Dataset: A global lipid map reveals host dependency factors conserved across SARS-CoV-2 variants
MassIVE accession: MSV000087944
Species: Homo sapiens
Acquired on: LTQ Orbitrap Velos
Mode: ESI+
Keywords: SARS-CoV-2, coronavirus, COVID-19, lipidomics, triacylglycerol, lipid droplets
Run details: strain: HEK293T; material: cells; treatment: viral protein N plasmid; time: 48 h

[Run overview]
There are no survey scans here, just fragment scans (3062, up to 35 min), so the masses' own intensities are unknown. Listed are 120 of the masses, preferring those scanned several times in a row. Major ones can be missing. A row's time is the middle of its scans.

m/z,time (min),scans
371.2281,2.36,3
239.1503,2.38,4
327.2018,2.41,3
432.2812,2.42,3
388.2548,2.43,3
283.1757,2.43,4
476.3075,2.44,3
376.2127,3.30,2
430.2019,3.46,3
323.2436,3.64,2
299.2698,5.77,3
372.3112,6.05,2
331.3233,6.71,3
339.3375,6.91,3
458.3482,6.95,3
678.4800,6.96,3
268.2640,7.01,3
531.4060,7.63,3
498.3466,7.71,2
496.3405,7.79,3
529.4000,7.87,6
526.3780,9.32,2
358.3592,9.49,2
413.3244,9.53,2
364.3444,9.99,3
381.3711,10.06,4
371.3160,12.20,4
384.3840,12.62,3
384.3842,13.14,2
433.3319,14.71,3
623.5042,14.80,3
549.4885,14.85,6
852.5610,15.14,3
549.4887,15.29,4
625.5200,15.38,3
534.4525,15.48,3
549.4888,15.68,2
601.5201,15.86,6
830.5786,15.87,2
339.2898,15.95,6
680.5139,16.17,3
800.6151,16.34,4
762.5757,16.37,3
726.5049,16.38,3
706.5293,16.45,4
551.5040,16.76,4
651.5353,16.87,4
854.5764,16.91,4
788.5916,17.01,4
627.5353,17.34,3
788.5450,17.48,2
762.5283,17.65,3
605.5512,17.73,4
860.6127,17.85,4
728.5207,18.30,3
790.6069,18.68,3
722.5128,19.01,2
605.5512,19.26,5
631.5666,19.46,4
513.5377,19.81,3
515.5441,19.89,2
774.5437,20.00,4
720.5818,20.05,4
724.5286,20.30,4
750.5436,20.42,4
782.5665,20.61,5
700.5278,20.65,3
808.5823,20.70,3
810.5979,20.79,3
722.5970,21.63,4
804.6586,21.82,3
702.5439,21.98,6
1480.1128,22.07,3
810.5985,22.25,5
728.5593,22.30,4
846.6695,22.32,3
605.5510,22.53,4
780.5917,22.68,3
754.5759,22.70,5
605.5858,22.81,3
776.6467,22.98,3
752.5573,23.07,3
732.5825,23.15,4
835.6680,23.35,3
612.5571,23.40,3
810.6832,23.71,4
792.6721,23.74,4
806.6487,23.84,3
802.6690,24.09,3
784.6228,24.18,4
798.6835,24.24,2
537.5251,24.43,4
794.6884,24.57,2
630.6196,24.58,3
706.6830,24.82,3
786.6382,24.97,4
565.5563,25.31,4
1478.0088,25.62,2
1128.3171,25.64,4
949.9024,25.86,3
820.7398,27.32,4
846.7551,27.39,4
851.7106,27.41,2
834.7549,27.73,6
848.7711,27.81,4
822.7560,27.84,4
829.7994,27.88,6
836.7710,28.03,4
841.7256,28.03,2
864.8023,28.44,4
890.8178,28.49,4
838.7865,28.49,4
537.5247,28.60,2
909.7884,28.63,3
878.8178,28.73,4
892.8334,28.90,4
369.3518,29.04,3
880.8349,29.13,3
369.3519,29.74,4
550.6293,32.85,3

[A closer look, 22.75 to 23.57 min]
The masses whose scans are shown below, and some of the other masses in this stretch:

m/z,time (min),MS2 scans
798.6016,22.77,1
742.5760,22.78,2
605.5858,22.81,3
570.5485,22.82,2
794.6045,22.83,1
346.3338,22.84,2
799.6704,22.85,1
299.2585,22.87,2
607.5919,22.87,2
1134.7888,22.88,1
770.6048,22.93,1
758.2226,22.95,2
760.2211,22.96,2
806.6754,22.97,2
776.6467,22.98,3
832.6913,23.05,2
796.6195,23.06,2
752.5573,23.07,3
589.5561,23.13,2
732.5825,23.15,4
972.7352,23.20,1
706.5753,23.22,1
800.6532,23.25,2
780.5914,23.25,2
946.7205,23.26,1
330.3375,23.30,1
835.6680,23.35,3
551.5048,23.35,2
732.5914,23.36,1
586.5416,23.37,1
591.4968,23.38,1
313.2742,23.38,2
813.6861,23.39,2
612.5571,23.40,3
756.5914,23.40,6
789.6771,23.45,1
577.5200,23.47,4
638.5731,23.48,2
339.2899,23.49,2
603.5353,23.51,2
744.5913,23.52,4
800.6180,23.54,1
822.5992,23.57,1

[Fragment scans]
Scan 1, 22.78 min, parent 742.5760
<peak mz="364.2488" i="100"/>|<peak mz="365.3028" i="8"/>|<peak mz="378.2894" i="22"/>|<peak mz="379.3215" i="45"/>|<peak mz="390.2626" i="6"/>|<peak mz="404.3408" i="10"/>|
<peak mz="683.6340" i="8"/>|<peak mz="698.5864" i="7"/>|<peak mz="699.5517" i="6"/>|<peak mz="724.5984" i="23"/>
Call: Tentative composition C42H81NO7P+. (p = 0.77). Class: Glycerophospholipids.
Peak formulas, by exact mass:
364.2488 = C21H34NO4+
379.3215 = C24H43O3+
698.5864 = C41H81NO5P+ (CO2 lost)

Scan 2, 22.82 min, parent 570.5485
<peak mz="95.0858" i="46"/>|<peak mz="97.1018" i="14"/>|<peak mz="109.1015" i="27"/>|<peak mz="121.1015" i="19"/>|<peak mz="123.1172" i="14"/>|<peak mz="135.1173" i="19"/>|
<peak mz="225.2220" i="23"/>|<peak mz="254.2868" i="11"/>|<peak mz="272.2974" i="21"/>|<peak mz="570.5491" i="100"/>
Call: By mass alone: 135.1173 C10H15+, 123.1172 C9H15+, 121.1015 C9H13+, 109.1015 C8H13+, 97.1018 C7H13+, 95.0858 C7H11+.

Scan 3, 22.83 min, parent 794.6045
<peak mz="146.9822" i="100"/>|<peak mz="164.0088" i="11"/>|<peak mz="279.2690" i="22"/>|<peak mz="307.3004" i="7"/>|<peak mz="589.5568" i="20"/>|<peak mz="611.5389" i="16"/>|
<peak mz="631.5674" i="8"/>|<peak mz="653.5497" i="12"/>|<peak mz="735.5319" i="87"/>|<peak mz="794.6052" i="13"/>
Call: Tentatively the lipid PC O-36:2 (C44H86NO7P, [M+Na]+). (p = 0.64).
Peak formulas, by exact mass:
146.9822 = C2H5NaO4P+
164.0088 = C2H8NNaO4P+
279.2690 = C19H35O+
307.3004 = C21H39O+
589.5568 = C39H73O3+
631.5674 = C41H75O4+
735.5319 = C41H77NaO7P+ (C3H9N lost)
794.6052 = C44H86NNaO7P+ precursor

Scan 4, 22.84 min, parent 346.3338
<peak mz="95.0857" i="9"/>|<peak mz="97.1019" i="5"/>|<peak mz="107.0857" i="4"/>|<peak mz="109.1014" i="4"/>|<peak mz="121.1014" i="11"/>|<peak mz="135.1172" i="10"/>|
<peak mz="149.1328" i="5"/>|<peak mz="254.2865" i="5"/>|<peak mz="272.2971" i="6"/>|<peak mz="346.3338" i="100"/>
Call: By mass alone: 135.1172 C10H15+, 121.1014 C9H13+, 109.1014 C8H13+, 107.0857 C8H11+, 97.1019 C7H13+, 95.0857 C7H11+.

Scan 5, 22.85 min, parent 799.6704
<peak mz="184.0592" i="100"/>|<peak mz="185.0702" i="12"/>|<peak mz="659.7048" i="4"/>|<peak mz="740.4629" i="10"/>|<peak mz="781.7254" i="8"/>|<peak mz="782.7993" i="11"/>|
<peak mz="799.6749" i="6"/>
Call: Tentative composition C46H92N2O6P+. A better scan would help confirm this.

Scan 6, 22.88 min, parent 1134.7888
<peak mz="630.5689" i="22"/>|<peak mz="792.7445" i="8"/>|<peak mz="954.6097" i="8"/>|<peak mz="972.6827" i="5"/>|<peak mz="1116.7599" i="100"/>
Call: Tentative composition C60H112NO18+. A better scan would help confirm this.

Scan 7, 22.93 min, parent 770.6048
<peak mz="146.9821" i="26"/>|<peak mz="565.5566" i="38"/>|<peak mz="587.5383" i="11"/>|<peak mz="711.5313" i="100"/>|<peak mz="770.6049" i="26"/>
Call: C42H86NNaO7P+; most likely C42H86NO7P as [M+Na]+. No structure assigned. (p = 0.87). Class: Glycerophospholipids.
Peak formulas, by exact mass:
146.9821 = C2H5NaO4P+
565.5566 = C37H73O3+
587.5383 = C37H72NaO3+
711.5313 = C39H77NaO7P+ (C3H9N lost)
770.6049 = C42H86NNaO7P+ precursor

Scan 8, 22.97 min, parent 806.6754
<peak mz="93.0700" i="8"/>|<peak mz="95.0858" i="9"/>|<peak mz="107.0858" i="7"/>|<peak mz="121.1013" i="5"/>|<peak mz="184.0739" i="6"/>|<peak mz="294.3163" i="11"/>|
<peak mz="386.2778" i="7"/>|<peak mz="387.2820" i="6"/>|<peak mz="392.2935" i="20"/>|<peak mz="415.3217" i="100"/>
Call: By mass alone: 121.1013 C9H13+, 107.0858 C8H11+, 95.0858 C7H11+, 93.0700 C7H9+.

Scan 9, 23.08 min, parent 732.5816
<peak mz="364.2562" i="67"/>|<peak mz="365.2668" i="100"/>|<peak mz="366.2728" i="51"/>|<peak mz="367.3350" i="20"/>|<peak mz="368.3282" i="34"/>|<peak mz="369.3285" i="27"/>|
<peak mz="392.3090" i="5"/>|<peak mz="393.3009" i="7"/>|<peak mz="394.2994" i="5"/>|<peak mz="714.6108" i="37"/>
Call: Tentative composition C41H81NO7P+. What was isolated is the M+2 isotope of that ion.

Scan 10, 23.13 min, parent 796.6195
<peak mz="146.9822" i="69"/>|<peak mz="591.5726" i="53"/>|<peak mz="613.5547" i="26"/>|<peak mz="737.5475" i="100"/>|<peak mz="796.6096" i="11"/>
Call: Tentative composition C44H88NNaO7P+. (p = 0.80). Class: Glycerophospholipids.
Peak formulas, by exact mass:
146.9822 = C2H5NaO4P+
591.5726 = C39H75O3+
737.5475 = C41H79NaO7P+ (C3H9N lost)

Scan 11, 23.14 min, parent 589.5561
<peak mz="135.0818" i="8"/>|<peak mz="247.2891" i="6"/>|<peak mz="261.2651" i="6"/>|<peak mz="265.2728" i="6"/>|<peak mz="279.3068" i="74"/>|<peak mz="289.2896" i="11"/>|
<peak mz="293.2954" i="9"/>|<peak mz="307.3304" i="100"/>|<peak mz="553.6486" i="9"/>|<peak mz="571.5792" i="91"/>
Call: Ion formula C39H73O3+; adduct and structure open. A better scan would help confirm this. Some main peaks are unassigned, so the spectrum may be mixed.

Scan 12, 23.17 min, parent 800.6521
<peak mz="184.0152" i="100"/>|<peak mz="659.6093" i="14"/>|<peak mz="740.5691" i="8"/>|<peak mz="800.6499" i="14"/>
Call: Likely the lipid PC O-38:2 (C46H90NO7P, [M+H]+). A better scan would help confirm this. (p = 0.73).
Peak formulas, by exact mass:
184.0152 = C7H7NO3P+
659.6093 = C40H84O4P+
800.6499 = C46H91NO7P+ precursor

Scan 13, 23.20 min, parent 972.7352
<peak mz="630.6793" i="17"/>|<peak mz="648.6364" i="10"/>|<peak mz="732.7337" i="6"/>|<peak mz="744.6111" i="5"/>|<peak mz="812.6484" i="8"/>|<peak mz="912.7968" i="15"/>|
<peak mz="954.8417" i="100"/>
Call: Tentative composition C54H102NO13+.

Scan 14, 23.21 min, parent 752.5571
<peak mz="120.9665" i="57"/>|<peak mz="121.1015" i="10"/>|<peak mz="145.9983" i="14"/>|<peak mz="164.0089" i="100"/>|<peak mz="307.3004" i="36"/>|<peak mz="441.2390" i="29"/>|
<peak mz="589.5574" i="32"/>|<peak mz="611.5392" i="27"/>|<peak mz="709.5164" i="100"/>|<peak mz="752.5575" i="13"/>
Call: C41H80NNaO7P+; most likely C41H80NO7P as [M+Na]+. No structure assigned. A better scan would help confirm this. (p = 0.81).
Peak formulas, by exact mass:
121.1015 = C9H13+
145.9983 = C2H6NNaO3P+
164.0089 = C2H8NNaO4P+
307.3004 = C21H39O+
441.2390 = C21H39NaO6P+
589.5574 = C39H73O3+
611.5392 = C39H72NaO3+
709.5164 = C39H75NaO7P+ (C2H5N lost)
752.5575 = C41H80NNaO7P+ precursor

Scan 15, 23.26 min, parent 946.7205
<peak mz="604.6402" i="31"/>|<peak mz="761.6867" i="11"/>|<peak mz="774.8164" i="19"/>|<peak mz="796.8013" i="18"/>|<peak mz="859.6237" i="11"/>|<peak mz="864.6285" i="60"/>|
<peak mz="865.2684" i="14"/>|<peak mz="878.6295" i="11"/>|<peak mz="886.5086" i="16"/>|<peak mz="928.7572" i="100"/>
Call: Tentative composition C52H100NO13+. A better scan would help confirm this.

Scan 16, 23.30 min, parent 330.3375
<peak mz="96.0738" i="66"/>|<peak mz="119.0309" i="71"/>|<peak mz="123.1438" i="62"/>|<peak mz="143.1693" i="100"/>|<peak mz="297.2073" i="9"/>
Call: Tentative composition C20H44NO2+. Some main peaks are unassigned, so the spectrum may be mixed.

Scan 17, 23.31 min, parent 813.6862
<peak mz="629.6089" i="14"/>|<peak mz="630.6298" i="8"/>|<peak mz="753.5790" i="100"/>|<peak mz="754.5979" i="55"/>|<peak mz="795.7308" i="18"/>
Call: Tentative composition C47H94N2O6P+. A better scan would help confirm this. Some main peaks are unassigned, so the spectrum may be mixed.

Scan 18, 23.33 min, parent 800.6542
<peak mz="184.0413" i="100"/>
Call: Tentative composition C46H91NO7P+. Some main peaks are unassigned, so the spectrum may be mixed.

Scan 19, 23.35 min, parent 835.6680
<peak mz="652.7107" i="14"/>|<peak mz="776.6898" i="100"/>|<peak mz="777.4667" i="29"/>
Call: Tentative composition C47H93N2NaO6P+. A better scan would help confirm this.

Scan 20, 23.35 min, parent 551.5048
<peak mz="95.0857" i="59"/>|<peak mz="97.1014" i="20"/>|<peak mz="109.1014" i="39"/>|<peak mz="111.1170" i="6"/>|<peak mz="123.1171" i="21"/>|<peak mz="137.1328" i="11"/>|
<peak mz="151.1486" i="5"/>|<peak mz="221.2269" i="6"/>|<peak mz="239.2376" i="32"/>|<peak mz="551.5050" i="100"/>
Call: Ion formula C35H67O4+; adduct and structure open. (p = 1.00). Class: Glycerolipids.
Peak formulas, by exact mass:
95.0857 = C7H11+
97.1014 = C7H13+
109.1014 = C8H13+
111.1170 = C8H15+
123.1171 = C9H15+
137.1328 = C10H17+
151.1486 = C11H19+
221.2269 = C16H29+
239.2376 = C16H31O+
551.5050 = C35H67O4+ precursor

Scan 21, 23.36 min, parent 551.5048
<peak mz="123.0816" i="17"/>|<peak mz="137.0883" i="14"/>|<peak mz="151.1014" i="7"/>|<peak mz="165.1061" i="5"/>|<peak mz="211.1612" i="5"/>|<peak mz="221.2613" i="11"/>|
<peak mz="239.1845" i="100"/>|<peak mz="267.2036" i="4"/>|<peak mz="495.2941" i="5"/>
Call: Tentative composition C35H67O4+. A better scan would help confirm this. Some main peaks are unassigned, so the spectrum may be mixed.

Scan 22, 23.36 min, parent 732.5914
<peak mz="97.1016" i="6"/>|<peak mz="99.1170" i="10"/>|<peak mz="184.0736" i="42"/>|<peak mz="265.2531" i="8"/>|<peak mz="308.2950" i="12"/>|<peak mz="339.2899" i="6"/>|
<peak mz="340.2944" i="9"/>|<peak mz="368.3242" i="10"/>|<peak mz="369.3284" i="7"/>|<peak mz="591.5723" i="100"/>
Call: Tentative composition C41H83NO7P+. (p = 0.81).
Peak formulas, by exact mass:
97.1016 = C7H13+
99.1170 = C7H15+
184.0736 = C5H15NO4P+
265.2531 = C18H33O+
308.2950 = C20H38NO+
339.2899 = C21H39O3+
591.5723 = C39H75O3+

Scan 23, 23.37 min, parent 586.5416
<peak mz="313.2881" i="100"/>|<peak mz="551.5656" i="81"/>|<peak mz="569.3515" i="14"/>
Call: Ion formula C35H72NO5+; adduct and structure open. A better scan would help confirm this.

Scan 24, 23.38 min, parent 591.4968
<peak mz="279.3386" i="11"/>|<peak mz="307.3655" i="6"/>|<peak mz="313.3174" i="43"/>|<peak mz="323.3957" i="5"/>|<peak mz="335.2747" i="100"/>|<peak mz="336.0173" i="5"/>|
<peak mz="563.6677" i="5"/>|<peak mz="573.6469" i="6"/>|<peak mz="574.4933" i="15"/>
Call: Tentative composition C35H68NaO5+. This ion alone may not settle the call.

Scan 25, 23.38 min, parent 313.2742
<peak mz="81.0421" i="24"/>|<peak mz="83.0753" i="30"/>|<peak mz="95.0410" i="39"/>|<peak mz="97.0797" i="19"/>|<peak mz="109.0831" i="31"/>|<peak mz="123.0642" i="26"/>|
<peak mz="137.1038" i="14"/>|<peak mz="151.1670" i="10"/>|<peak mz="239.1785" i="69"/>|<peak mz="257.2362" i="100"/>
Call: Tentative composition C19H37O3+. A better scan would help confirm this. Some main peaks are unassigned, so the spectrum may be mixed.

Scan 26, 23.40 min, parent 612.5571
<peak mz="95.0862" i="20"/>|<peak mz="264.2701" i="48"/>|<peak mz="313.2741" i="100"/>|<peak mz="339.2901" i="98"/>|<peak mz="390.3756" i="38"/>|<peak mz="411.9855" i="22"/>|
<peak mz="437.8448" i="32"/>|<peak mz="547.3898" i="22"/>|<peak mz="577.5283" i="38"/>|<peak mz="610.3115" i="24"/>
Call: C37H74NO5+; most likely C37H70O5 as [M+NH4]+. No structure assigned.

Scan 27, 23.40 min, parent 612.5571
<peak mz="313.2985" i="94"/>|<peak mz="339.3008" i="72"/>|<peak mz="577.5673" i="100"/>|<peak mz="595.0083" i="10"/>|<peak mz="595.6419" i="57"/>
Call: Ion formula C37H74NO5+; adduct and structure open. A better scan would help confirm this.

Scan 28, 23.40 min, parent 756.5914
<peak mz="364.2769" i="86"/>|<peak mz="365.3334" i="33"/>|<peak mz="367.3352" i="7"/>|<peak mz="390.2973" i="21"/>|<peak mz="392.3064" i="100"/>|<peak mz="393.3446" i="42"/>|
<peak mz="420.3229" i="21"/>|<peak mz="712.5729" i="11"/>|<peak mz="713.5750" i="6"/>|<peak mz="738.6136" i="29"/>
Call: Tentative composition C43H83NO7P+. (p = 0.72).
Peak formulas, by exact mass:
420.3229 = C22H47NO4P+

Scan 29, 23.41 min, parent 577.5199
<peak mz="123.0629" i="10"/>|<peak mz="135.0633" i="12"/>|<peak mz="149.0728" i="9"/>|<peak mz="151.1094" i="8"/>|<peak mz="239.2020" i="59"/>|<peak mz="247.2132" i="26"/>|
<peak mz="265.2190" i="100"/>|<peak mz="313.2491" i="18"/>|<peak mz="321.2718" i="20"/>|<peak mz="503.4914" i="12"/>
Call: Tentative composition C37H69O4+. Some main peaks are unassigned, so the spectrum may be mixed.

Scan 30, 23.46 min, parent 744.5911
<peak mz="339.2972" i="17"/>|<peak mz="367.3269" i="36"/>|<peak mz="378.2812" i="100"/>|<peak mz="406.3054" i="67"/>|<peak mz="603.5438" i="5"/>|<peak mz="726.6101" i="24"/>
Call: Ion formula C42H83NO7P+; adduct and structure open.

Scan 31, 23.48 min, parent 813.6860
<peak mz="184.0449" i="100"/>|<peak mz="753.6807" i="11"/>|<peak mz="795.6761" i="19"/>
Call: Tentative composition C47H94N2O6P+. A better scan would help confirm this.

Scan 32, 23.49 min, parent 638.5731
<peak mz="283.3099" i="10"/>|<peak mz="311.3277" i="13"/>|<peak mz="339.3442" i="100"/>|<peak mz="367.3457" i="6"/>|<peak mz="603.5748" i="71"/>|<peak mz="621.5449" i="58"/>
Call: Tentative composition C39H76NO5+. A better scan would help confirm this. Some main peaks are unassigned, so the spectrum may be mixed.

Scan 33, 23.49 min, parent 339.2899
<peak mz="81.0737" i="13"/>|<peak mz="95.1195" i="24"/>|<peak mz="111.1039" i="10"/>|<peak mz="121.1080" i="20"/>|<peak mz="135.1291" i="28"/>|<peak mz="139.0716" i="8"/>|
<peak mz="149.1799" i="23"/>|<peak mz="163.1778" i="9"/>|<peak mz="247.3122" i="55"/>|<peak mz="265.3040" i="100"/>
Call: Ion formula C21H39O3+; adduct and structure open. A better scan would help confirm this. Some main peaks are unassigned, so the spectrum may be mixed.

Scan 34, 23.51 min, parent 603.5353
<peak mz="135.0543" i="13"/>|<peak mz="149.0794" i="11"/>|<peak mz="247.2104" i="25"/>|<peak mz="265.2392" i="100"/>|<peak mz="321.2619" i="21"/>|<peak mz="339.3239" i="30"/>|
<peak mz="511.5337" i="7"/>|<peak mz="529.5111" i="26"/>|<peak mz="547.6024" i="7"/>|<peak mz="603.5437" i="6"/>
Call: Tentative composition C39H71O4+. A better scan would help confirm this. Some main peaks are unassigned, so the spectrum may be mixed.

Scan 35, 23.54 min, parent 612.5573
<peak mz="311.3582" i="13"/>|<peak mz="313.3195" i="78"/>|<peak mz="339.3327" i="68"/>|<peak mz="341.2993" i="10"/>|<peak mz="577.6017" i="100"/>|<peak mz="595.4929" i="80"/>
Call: Ion formula C37H74NO5+; adduct and structure open. A better scan would help confirm this. Some main peaks are unassigned, so the spectrum may be mixed.

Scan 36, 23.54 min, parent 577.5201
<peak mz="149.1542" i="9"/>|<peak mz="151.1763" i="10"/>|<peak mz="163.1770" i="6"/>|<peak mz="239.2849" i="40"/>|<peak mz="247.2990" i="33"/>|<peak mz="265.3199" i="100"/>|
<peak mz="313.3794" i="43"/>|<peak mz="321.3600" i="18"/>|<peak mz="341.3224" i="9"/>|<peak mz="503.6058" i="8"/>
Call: Ion formula C37H69O4+; adduct and structure open. A better scan would help confirm this. Some main peaks are unassigned, so the spectrum may be mixed.

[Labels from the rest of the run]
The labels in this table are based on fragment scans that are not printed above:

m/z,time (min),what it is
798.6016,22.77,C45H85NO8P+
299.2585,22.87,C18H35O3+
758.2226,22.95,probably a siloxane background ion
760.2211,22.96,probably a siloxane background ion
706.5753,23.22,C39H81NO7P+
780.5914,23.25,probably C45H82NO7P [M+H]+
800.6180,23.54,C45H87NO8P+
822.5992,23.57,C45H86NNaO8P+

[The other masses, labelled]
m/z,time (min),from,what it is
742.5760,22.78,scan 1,tentatively C42H81NO7P+
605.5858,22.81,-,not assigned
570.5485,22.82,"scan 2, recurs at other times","not assigned (perhaps background, or a peak's tail)"
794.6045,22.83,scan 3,"tentatively PC O-36:2, C44H86NO7P [M+Na]+"
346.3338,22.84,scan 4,not assigned
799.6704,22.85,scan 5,tentatively C46H92N2O6P+
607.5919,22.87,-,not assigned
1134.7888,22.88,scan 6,tentatively C60H112NO18+
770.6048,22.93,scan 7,probably C42H86NO7P [M+Na]+
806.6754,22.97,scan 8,not assigned
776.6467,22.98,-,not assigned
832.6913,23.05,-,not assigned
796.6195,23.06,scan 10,tentatively C44H88NNaO7P+
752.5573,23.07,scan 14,probably C41H80NO7P [M+Na]+
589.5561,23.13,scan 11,probably C39H73O3+ (the spectrum may be mixed)
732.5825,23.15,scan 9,perhaps an isotope peak of C41H81NO7P+
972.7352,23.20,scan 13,tentatively C54H102NO13+
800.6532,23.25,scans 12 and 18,"likely PC O-38:2, C46H90NO7P [M+H]+"
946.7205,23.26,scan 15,tentatively C52H100NO13+
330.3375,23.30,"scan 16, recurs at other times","tentatively C20H44NO2+ (the spectrum may be mixed) (perhaps background, or a peak's tail)"
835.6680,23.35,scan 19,tentatively C47H93N2NaO6P+
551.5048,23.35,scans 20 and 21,C35H67O4+
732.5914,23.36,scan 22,tentatively C41H83NO7P+
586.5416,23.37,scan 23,probably C35H72NO5+
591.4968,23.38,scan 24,tentatively C35H68NaO5+
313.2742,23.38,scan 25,tentatively C19H37O3+ (the spectrum may be mixed)
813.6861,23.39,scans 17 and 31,tentatively C47H94N2O6P+ (the spectrum may be mixed)
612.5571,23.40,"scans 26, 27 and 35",probably C37H70O5 [M+NH4]+
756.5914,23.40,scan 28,tentatively C43H83NO7P+
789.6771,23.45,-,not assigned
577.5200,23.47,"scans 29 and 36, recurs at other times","tentatively C37H69O4+ (the spectrum may be mixed) (perhaps background, or a peak's tail)"
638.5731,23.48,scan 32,tentatively C39H76NO5+ (the spectrum may be mixed)
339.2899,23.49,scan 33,probably C21H39O3+ (the spectrum may be mixed)
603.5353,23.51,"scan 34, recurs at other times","tentatively C39H71O4+ (the spectrum may be mixed) (perhaps background, or a peak's tail)"
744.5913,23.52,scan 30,probably C42H83NO7P+